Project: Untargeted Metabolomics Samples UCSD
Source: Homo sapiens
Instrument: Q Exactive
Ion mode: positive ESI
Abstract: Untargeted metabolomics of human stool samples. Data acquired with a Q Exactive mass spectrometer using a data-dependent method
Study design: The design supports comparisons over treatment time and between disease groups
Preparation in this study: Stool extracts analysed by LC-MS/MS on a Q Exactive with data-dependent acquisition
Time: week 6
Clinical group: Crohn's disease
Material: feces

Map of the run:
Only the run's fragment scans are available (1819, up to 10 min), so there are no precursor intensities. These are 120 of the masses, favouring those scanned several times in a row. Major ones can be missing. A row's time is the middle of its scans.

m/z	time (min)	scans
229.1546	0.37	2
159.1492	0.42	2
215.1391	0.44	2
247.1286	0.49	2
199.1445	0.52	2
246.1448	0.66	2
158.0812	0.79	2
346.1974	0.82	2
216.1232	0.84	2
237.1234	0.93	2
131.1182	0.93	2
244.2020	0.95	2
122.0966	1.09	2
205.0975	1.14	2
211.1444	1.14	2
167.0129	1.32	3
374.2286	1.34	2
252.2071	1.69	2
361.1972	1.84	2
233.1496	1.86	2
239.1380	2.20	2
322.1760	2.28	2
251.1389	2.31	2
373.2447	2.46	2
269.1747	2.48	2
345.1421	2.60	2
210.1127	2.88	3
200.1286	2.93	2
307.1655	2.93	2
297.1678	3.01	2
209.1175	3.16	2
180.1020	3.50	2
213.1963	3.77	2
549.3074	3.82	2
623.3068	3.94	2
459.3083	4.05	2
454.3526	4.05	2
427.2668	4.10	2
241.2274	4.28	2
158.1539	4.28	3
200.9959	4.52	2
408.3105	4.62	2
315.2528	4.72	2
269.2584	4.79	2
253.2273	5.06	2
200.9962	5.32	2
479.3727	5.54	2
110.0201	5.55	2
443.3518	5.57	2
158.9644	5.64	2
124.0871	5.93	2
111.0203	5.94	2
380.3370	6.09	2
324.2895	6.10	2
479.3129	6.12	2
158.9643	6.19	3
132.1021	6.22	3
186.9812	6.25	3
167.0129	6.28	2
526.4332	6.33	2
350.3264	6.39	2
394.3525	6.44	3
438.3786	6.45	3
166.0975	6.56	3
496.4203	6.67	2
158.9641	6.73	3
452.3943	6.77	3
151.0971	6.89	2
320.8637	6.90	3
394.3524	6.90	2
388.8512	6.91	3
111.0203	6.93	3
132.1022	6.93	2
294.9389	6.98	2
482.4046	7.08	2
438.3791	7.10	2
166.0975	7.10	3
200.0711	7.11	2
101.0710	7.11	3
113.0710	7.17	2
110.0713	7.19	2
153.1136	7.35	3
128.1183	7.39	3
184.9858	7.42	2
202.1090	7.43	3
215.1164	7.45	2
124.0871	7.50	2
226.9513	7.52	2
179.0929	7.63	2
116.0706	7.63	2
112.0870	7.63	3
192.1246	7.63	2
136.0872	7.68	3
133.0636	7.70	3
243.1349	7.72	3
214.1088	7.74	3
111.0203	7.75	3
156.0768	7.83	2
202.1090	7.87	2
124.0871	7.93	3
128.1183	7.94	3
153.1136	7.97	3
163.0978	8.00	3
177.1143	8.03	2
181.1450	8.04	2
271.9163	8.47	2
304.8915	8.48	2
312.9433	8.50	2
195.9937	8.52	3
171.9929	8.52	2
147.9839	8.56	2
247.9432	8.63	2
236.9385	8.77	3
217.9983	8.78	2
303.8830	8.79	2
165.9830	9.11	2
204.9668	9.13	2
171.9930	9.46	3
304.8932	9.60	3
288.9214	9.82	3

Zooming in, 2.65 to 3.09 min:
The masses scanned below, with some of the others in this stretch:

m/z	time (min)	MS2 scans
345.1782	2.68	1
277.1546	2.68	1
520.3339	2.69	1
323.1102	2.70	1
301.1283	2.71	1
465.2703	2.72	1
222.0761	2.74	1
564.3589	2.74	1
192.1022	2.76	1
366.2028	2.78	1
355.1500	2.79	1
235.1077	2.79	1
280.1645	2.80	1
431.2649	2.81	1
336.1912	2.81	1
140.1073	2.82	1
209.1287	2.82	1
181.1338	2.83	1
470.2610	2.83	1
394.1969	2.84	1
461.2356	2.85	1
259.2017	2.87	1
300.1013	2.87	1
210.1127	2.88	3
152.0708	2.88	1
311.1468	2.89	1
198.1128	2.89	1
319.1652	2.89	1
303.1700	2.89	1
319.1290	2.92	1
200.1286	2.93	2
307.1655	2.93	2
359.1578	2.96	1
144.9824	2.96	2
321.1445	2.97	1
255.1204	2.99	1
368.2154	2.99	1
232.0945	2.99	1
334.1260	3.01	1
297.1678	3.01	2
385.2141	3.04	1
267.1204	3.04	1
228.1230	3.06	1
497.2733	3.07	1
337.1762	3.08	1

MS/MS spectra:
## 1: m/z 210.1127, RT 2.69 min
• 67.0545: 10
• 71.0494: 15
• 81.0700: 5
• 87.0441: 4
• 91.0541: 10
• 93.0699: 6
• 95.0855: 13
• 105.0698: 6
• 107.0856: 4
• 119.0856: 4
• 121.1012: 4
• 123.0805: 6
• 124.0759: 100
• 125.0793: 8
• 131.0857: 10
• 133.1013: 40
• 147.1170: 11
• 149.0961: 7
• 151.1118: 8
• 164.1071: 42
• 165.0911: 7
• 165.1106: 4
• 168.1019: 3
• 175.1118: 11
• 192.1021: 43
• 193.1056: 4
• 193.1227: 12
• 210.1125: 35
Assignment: Ion C11H16NO3+, likely [M+H]+ of C11H15NO3; structure open.
Annotated peaks: 210.1125: C11H16NO3+ precursor; 192.1021: C11H14NO2+ loss of H2O; 165.0911: C10H13O2+ loss of CH3NO; 164.1071: C10H14NO+ loss of CH2O2; 151.1118: C10H15O+ loss of CHNO2; 149.0961: C10H13O+ loss of CH3NO2; 133.1013: C10H13+ loss of CH3NO3; 131.0857: C10H11+ loss of CH5NO3; 124.0759: C7H10NO+ loss of C4H6O2; 123.0805: C8H11O+ loss of C3H5NO2; 107.0856: C8H11+; 105.0698: C8H9+; 95.0855: C7H11+; 93.0699: C7H9+; 91.0541: C7H7+; 81.0700: C6H9+; 71.0494: C4H7O+; 67.0545: C5H7+

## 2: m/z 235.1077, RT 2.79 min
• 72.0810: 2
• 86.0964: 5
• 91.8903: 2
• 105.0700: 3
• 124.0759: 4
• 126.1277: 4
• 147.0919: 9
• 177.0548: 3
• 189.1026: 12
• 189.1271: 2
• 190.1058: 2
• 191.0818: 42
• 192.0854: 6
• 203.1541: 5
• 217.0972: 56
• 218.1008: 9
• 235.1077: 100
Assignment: The ion is C12H15N2O3+.
Annotated peaks: 235.1077: C12H15N2O3+ precursor; 217.0972: C12H13N2O2+ loss of H2O; 191.0818: C10H11N2O2+ loss of C2H4O; 189.1026: C11H13N2O+ loss of CH2O2; 177.0548: C10H9O3+ loss of C2H6N2; 147.0919: C9H11N2+ loss of C3H4O3; 124.0759: C7H10NO+; 105.0700: C8H9+

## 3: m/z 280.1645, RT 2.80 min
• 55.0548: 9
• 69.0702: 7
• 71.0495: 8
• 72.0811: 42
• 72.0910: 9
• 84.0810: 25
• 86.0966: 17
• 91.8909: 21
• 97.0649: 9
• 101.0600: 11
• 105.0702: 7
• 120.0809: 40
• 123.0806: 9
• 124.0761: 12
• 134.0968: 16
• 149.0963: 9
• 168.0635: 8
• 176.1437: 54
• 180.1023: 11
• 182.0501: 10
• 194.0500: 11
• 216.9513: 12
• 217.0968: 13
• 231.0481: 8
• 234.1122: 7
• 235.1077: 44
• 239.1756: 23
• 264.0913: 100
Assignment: Losses from the precursor: C2H7N to 235.1077. By mass alone: 149.0963 C10H13O+, 134.0968 C9H12N+, 124.0761 C7H10NO+, 123.0806 C8H11O+, 120.0809 C8H10N+, 105.0702 C8H9+, 101.0600 C5H9O2+, 97.0649 C6H9O+, 86.0966 C5H12N+, 84.0810 C5H10N+, 72.0811 C4H10N+, 71.0495 C4H7O+, 69.0702 C5H9+, 55.0548 C4H7+. Possible markers: 120.0809 (phenylalanine immonium), 86.0966 (leucine or isoleucine immonium), 84.0810 (lysine or pipecolate immonium). Formula: undetermined. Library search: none.

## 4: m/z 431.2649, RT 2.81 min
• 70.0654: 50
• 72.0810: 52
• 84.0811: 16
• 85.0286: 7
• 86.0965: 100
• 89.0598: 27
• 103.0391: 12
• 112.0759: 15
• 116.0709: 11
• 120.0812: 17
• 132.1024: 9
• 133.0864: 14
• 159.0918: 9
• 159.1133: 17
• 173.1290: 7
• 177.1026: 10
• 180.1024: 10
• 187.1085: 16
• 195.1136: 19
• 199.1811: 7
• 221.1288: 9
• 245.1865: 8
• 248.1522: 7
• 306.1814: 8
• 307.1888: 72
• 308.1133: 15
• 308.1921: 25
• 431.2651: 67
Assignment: By mass alone: 173.1290 C8H17N2O2+, 159.1133 C7H15N2O2+, 159.0918 C10H11N2+, 133.0864 C6H13O3+, 132.1024 C6H14NO2+, 120.0812 C8H10N+, 116.0709 C5H10NO2+, 112.0759 C6H10NO+, 103.0391 C4H7O3+, 89.0598 C4H9O2+, 86.0965 C5H12N+, 85.0286 C4H5O2+, 84.0811 C5H10N+, 72.0810 C4H10N+, 70.0654 C4H8N+. Possible markers: 120.0812 (phenylalanine immonium), 89.0598 (polyethylene glycol unit), 86.0965 (leucine or isoleucine immonium). Formula: undetermined. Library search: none.

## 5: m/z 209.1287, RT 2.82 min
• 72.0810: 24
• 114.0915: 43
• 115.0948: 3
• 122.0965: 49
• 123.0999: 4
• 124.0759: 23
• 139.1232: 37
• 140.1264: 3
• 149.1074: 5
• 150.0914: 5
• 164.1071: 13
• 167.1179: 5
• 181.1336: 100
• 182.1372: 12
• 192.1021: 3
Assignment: The ion is C11H17N2O2+.
Annotated peaks: 181.1336: C10H17N2O+ loss of CO; 167.1179: C9H15N2O+ loss of C2H2O; 164.1071: C10H14NO+ loss of CH3NO; 150.0914: C9H12NO+ loss of C2H5NO; 149.1074: C9H13N2+ loss of C2H4O2; 139.1232: C8H15N2+ loss of C3H2O2; 124.0759: C7H10NO+ loss of C4H7NO; 122.0965: C8H12N+ loss of C3H5NO2; 114.0915: C6H12NO+ loss of C5H5NO; 72.0810: C4H10N+

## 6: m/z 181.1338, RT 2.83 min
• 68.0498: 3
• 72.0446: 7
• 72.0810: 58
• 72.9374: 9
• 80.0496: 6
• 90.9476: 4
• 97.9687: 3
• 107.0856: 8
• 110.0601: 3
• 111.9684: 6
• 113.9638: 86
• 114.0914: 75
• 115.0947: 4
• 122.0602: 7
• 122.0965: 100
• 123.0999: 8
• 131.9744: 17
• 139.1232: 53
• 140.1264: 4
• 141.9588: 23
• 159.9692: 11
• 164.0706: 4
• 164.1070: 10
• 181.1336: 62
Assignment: The ion is C10H17N2O+. May be an in-source fragment.
Annotated peaks: 181.1336: C10H17N2O+ precursor; 164.1070: C10H14NO+ loss of NH3; 139.1232: C8H15N2+ loss of C2H2O; 122.0965: C8H12N+ loss of C2H5NO; 122.0602: C7H8NO+ loss of C3H9N; 114.0914: C6H12NO+ loss of C4H5N; 107.0856: C8H11+ loss of C2H6N2O; 80.0496: C5H6N+; 72.0810: C4H10N+; 72.0446: C3H6NO+

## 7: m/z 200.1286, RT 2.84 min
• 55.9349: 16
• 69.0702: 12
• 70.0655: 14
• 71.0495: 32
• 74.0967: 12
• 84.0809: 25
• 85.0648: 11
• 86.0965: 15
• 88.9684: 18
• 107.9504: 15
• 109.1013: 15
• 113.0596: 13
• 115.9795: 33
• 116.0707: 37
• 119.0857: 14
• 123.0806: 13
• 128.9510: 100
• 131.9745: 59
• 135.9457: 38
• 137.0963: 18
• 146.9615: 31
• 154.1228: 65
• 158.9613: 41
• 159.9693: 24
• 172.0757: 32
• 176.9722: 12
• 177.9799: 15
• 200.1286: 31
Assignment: The ion is C10H18NO3+. This scan alone may not settle the call. Much of the strong signal is not assigned to this ion.

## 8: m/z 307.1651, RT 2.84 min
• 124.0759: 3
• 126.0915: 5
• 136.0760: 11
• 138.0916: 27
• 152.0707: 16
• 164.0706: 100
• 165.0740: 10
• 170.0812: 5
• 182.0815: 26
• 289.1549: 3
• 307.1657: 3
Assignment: The ion is C16H23N2O4+.
Annotated peaks: 307.1657: C16H23N2O4+ precursor; 182.0815: C9H12NO3+; 170.0812: C8H12NO3+; 164.0706: C9H10NO2+; 152.0707: C8H10NO2+; 138.0916: C8H12NO+; 136.0760: C8H10NO+; 126.0915: C7H12NO+

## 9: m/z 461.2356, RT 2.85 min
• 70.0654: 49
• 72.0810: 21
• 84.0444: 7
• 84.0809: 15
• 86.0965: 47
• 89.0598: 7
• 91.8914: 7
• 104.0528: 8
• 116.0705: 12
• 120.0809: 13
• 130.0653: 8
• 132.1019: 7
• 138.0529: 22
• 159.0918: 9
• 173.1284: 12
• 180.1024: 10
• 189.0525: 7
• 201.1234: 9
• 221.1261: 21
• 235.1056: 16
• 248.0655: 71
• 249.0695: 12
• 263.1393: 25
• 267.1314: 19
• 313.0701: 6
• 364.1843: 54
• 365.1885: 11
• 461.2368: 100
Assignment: Ion formula probably C21H34N4NaO6+. This ion alone may not settle the call.
Annotated peaks: 461.2368: C21H34N4NaO6+ precursor; 364.1843: C16H27N3NaO5+ loss of C5H7NO; 267.1314: C11H20N2NaO4+; 263.1393: C14H19N2O3+; 235.1056: C10H16N2NaO3+; 221.1261: C10H18N2NaO2+; 201.1234: C9H17N2O3+; 189.0525: C9H10NaO3+; 180.1024: C10H14NO2+; 173.1284: C8H17N2O2+; 159.0918: C10H11N2+; 138.0529: C5H9NNaO2+; 132.1019: C6H14NO2+; 130.0653: C9H8N+; 120.0809: C8H10N+; 116.0705: C5H10NO2+; 86.0965: C5H12N+; 84.0809: C5H10N+; 84.0444: C4H6NO+; 72.0810: C4H10N+; 70.0654: C4H8N+

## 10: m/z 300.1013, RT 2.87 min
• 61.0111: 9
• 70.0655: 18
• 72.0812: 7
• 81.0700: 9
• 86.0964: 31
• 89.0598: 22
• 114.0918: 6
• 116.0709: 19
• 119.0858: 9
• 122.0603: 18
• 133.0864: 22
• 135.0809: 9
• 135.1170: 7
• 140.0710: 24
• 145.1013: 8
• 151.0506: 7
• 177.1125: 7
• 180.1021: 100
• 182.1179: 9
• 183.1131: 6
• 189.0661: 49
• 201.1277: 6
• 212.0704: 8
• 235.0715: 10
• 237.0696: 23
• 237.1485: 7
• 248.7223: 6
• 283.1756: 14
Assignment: Ion formula probably C12H18N3O4S+.
Annotated peaks: 237.0696: C11H13N2O2S+ loss of CH5NO2; 235.0715: C11H11N2O4+; 212.0704: C5H14N3O4S+ loss of C7H4; 189.0661: C10H9N2O2+; 183.1131: C9H15N2O2+; 182.1179: C10H16NO2+; 180.1021: C10H14NO2+; 151.0506: C7H7N2O2+; 145.1013: C11H13+; 140.0710: C7H10NO2+; 135.1170: C10H15+; 135.0809: C9H11O+; 133.0864: C6H13O3+; 122.0603: C7H8NO+; 119.0858: C9H11+; 116.0709: C5H10NO2+; 114.0918: C6H12NO+; 89.0598: C4H9O2+; 86.0964: C5H12N+; 81.0700: C6H9+; 72.0812: C4H10N+; 70.0655: C4H8N+; 61.0111: C2H5S+

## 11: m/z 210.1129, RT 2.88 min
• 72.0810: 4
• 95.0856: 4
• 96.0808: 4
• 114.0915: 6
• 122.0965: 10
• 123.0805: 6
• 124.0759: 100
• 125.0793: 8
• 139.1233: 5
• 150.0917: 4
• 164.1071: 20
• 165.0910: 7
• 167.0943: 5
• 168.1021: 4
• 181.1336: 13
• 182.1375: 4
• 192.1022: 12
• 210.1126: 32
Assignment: Ion C11H16NO3+, likely [M+H]+ of C11H15NO3; structure open.
Annotated peaks: 210.1126: C11H16NO3+ precursor; 192.1022: C11H14NO2+ loss of H2O; 168.1021: C9H14NO2+ loss of C2H2O; 165.0910: C10H13O2+ loss of CH3NO; 164.1071: C10H14NO+ loss of CH2O2; 124.0759: C7H10NO+ loss of C4H6O2; 123.0805: C8H11O+ loss of C3H5NO2; 122.0965: C8H12N+ loss of C3H4O3; 114.0915: C6H12NO+ loss of C5H4O2; 96.0808: C6H10N+; 95.0856: C7H11+

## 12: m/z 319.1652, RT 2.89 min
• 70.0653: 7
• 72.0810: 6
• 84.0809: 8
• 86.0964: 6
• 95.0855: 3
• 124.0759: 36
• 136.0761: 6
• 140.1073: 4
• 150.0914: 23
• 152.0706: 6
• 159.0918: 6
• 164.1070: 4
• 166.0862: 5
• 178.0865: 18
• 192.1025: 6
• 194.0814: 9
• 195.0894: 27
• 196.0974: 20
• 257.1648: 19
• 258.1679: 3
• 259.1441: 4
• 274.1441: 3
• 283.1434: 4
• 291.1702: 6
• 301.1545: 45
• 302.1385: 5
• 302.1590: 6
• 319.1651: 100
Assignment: The ion is C17H23N2O4+.
Annotated peaks: 319.1651: C17H23N2O4+ precursor; 302.1385: C17H20NO4+ loss of NH3; 301.1545: C17H21N2O3+ loss of H2O; 291.1702: C16H23N2O3+ loss of CO; 283.1434: C17H19N2O2+ loss of 2 H2O; 274.1441: C16H20NO3+ loss of CH3NO; 259.1441: C15H19N2O2+ loss of C2H4O2; 257.1648: C16H21N2O+ loss of CH2O3; 196.0974: C10H14NO3+; 195.0894: C10H13NO3+•; 194.0814: C10H12NO3+; 192.1025: C11H14NO2+; 178.0865: C10H12NO2+; 166.0862: C9H12NO2+; 164.1070: C10H14NO+; 159.0918: C10H11N2+; 152.0706: C8H10NO2+; 150.0914: C9H12NO+; 140.1073: C8H14NO+; 136.0761: C8H10NO+; 124.0759: C7H10NO+; 95.0855: C7H11+; 86.0964: C5H12N+; 84.0809: C5H10N+; 72.0810: C4H10N+; 70.0653: C4H8N+

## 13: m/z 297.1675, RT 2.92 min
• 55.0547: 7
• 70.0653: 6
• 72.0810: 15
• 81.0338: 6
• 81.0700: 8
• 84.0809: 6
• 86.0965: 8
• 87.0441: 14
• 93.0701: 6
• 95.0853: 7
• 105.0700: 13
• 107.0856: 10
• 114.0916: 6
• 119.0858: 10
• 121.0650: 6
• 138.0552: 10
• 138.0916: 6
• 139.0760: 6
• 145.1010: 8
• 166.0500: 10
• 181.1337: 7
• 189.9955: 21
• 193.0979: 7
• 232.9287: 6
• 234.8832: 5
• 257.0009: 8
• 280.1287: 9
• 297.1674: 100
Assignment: By mass alone: 145.1010 C11H13+, 138.0916 C8H12NO+, 119.0858 C9H11+, 114.0916 C6H12NO+, 107.0856 C8H11+, 105.0700 C8H9+, 95.0853 C7H11+, 93.0701 C7H9+, 87.0441 C4H7O2+, 86.0965 C5H12N+, 84.0809 C5H10N+, 81.0700 C6H9+, 81.0338 C5H5O+, 72.0810 C4H10N+, 70.0653 C4H8N+, 55.0547 C4H7+. Possible markers: 86.0965 (leucine or isoleucine immonium), 84.0809 (lysine or pipecolate immonium), 70.0653 (proline immonium). Formula: undetermined. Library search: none.

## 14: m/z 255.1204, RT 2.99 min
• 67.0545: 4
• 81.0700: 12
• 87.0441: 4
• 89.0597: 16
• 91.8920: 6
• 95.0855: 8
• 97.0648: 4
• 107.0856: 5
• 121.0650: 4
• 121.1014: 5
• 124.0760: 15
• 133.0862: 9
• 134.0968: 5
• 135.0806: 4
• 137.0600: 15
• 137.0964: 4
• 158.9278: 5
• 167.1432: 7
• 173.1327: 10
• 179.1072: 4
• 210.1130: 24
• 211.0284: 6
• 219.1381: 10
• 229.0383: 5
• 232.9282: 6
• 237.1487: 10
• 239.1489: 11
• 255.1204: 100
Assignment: By mass alone: 134.0968 C9H12N+, 133.0862 C6H13O3+, 124.0760 C7H10NO+, 97.0648 C6H9O+, 95.0855 C7H11+, 89.0597 C4H9O2+, 87.0441 C4H7O2+, 81.0700 C6H9+, 67.0545 C5H7+. Possible markers: 133.0862 (polyethylene glycol unit), 89.0597 (polyethylene glycol unit). Formula: undetermined. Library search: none.

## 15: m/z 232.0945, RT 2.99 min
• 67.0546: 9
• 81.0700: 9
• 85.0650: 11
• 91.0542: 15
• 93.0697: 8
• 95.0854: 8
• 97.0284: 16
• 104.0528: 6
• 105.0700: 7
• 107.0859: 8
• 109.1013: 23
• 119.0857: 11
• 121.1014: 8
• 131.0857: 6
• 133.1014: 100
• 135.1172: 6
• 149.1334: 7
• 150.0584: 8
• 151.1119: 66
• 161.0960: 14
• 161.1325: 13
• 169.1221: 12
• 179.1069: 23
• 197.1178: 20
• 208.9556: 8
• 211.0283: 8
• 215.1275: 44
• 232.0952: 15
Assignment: The ion is C11H15NNaO3+. This ion alone may not settle the call.
Annotated peaks: 232.0952: C11H15NNaO3+ precursor; 179.1069: C11H15O2+ loss of NNaO; 161.0960: C11H13O+ loss of H2NNaO2; 151.1119: C10H15O+ loss of CNNaO2; 135.1172: C10H15+ loss of CNNaO3; 133.1014: C10H13+ loss of CH2NNaO3; 131.0857: C10H11+; 121.1014: C9H13+; 119.0857: C9H11+; 109.1013: C8H13+; 107.0859: C8H11+; 105.0700: C8H9+; 97.0284: C5H5O2+; 95.0854: C7H11+; 93.0697: C7H9+; 91.0542: C7H7+; 85.0650: C5H9O+; 81.0700: C6H9+; 67.0546: C5H7+

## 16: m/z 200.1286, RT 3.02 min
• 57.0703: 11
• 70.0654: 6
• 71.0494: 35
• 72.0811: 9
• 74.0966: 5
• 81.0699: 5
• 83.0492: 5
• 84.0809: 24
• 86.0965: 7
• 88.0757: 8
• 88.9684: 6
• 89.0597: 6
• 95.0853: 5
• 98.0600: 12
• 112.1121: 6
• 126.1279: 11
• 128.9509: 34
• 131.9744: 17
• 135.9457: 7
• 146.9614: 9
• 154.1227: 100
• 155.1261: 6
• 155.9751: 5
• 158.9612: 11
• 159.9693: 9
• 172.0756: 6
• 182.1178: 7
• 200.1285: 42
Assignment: The ion is C10H18NO3+.
Annotated peaks: 200.1285: C10H18NO3+ precursor; 182.1178: C10H16NO2+ loss of H2O; 154.1227: C9H16NO+ loss of CH2O2; 126.1279: C8H16N+ loss of C2H2O3; 112.1121: C7H14N+ loss of C3H4O3; 98.0600: C5H8NO+; 95.0853: C7H11+; 89.0597: C4H9O2+; 88.0757: C4H10NO+; 86.0965: C5H12N+; 84.0809: C5H10N+; 83.0492: C5H7O+; 81.0699: C6H9+; 74.0966: C4H12N+; 72.0811: C4H10N+; 71.0494: C4H7O+; 70.0654: C4H8N+; 57.0703: C4H9+

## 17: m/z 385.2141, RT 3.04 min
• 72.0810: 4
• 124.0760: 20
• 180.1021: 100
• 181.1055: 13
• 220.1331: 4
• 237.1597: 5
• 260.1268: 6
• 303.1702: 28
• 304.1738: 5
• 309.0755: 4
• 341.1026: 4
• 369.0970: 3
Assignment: The ion is C22H29N2O4+.
Annotated peaks: 303.1702: C17H23N2O3+ loss of C5H6O; 237.1597: C13H21N2O2+; 220.1331: C13H18NO2+; 180.1021: C10H14NO2+; 124.0760: C7H10NO+; 72.0810: C4H10N+

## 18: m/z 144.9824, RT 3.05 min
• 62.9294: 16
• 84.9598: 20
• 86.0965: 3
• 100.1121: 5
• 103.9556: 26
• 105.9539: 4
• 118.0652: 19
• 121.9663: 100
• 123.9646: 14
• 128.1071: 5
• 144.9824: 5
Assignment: Reads as inorganic or metal-containing ion.

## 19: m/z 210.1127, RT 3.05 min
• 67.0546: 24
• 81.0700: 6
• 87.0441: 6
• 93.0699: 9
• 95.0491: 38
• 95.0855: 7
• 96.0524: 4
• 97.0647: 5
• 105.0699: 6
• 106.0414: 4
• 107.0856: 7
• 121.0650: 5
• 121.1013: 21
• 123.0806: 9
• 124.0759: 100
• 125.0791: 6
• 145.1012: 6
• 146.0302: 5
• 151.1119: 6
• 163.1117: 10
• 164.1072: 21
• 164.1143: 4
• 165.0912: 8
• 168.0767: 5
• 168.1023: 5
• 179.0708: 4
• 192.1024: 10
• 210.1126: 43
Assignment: The ion is C11H16NO3+.
Annotated peaks: 210.1126: C11H16NO3+ precursor; 192.1024: C11H14NO2+ loss of H2O; 179.0708: C10H11O3+ loss of CH5N; 168.1023: C9H14NO2+ loss of C2H2O; 165.0912: C10H13O2+ loss of CH3NO; 164.1072: C10H14NO+ loss of CH2O2; 151.1119: C10H15O+ loss of CHNO2; 124.0759: C7H10NO+ loss of C4H6O2; 123.0806: C8H11O+ loss of C3H5NO2; 121.1013: C9H13+ loss of C2H3NO3; 121.0650: C8H9O+ loss of C3H7NO2; 107.0856: C8H11+; 105.0699: C8H9+; 97.0647: C6H9O+; 95.0855: C7H11+; 95.0491: C6H7O+; 93.0699: C7H9+; 87.0441: C4H7O2+; 81.0700: C6H9+; 67.0546: C5H7+

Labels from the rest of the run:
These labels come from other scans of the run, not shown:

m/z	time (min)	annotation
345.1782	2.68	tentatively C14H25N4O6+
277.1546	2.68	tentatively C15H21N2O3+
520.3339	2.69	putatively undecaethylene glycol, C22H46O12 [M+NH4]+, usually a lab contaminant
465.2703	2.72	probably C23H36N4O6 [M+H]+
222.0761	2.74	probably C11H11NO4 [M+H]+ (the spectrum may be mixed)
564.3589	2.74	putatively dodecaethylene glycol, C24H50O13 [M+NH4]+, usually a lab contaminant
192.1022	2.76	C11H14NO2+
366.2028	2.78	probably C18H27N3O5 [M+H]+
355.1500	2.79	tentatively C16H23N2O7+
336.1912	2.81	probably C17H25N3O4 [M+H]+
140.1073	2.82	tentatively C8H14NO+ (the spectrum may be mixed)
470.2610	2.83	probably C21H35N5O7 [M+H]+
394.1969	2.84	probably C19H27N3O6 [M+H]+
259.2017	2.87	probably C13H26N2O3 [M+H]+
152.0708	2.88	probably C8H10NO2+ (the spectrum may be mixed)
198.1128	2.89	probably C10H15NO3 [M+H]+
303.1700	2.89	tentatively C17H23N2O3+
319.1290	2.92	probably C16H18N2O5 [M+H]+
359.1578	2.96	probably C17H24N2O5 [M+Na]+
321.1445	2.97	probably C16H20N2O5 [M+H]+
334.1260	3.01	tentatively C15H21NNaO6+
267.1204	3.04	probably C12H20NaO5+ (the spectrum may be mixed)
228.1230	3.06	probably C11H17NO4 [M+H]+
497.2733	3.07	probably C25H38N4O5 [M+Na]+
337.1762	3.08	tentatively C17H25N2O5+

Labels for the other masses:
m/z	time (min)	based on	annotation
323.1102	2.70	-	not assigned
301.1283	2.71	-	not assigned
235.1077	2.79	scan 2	C12H15N2O3+
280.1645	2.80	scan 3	not assigned
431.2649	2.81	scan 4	not assigned
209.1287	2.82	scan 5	C11H17N2O2+
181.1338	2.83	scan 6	C10H17N2O+
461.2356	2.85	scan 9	tentatively C21H34N4NaO6+
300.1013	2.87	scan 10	tentatively C12H18N3O4S+
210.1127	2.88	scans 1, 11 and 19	probably C11H15NO3 [M+H]+
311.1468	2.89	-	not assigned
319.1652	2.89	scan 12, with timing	probably [M+H-NH3]+ of the molecule that gives 336.1912 (C17H25N3O4)
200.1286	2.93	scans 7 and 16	probably C10H18NO3+ (the spectrum may be mixed)
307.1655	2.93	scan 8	C16H23N2O4+
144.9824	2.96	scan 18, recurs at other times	probably an inorganic or metal-containing ion (perhaps background, or a peak's tail)
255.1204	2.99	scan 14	not assigned
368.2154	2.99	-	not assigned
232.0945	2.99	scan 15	probably C11H15NNaO3+
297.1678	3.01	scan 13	not assigned
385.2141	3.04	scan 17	C22H29N2O4+

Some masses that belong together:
- At 2.81 min, 2 masses probably come from one molecule, C17H25N3O4: 336.1912 [M+H]+ and 319.1652 [M+H-NH3]+.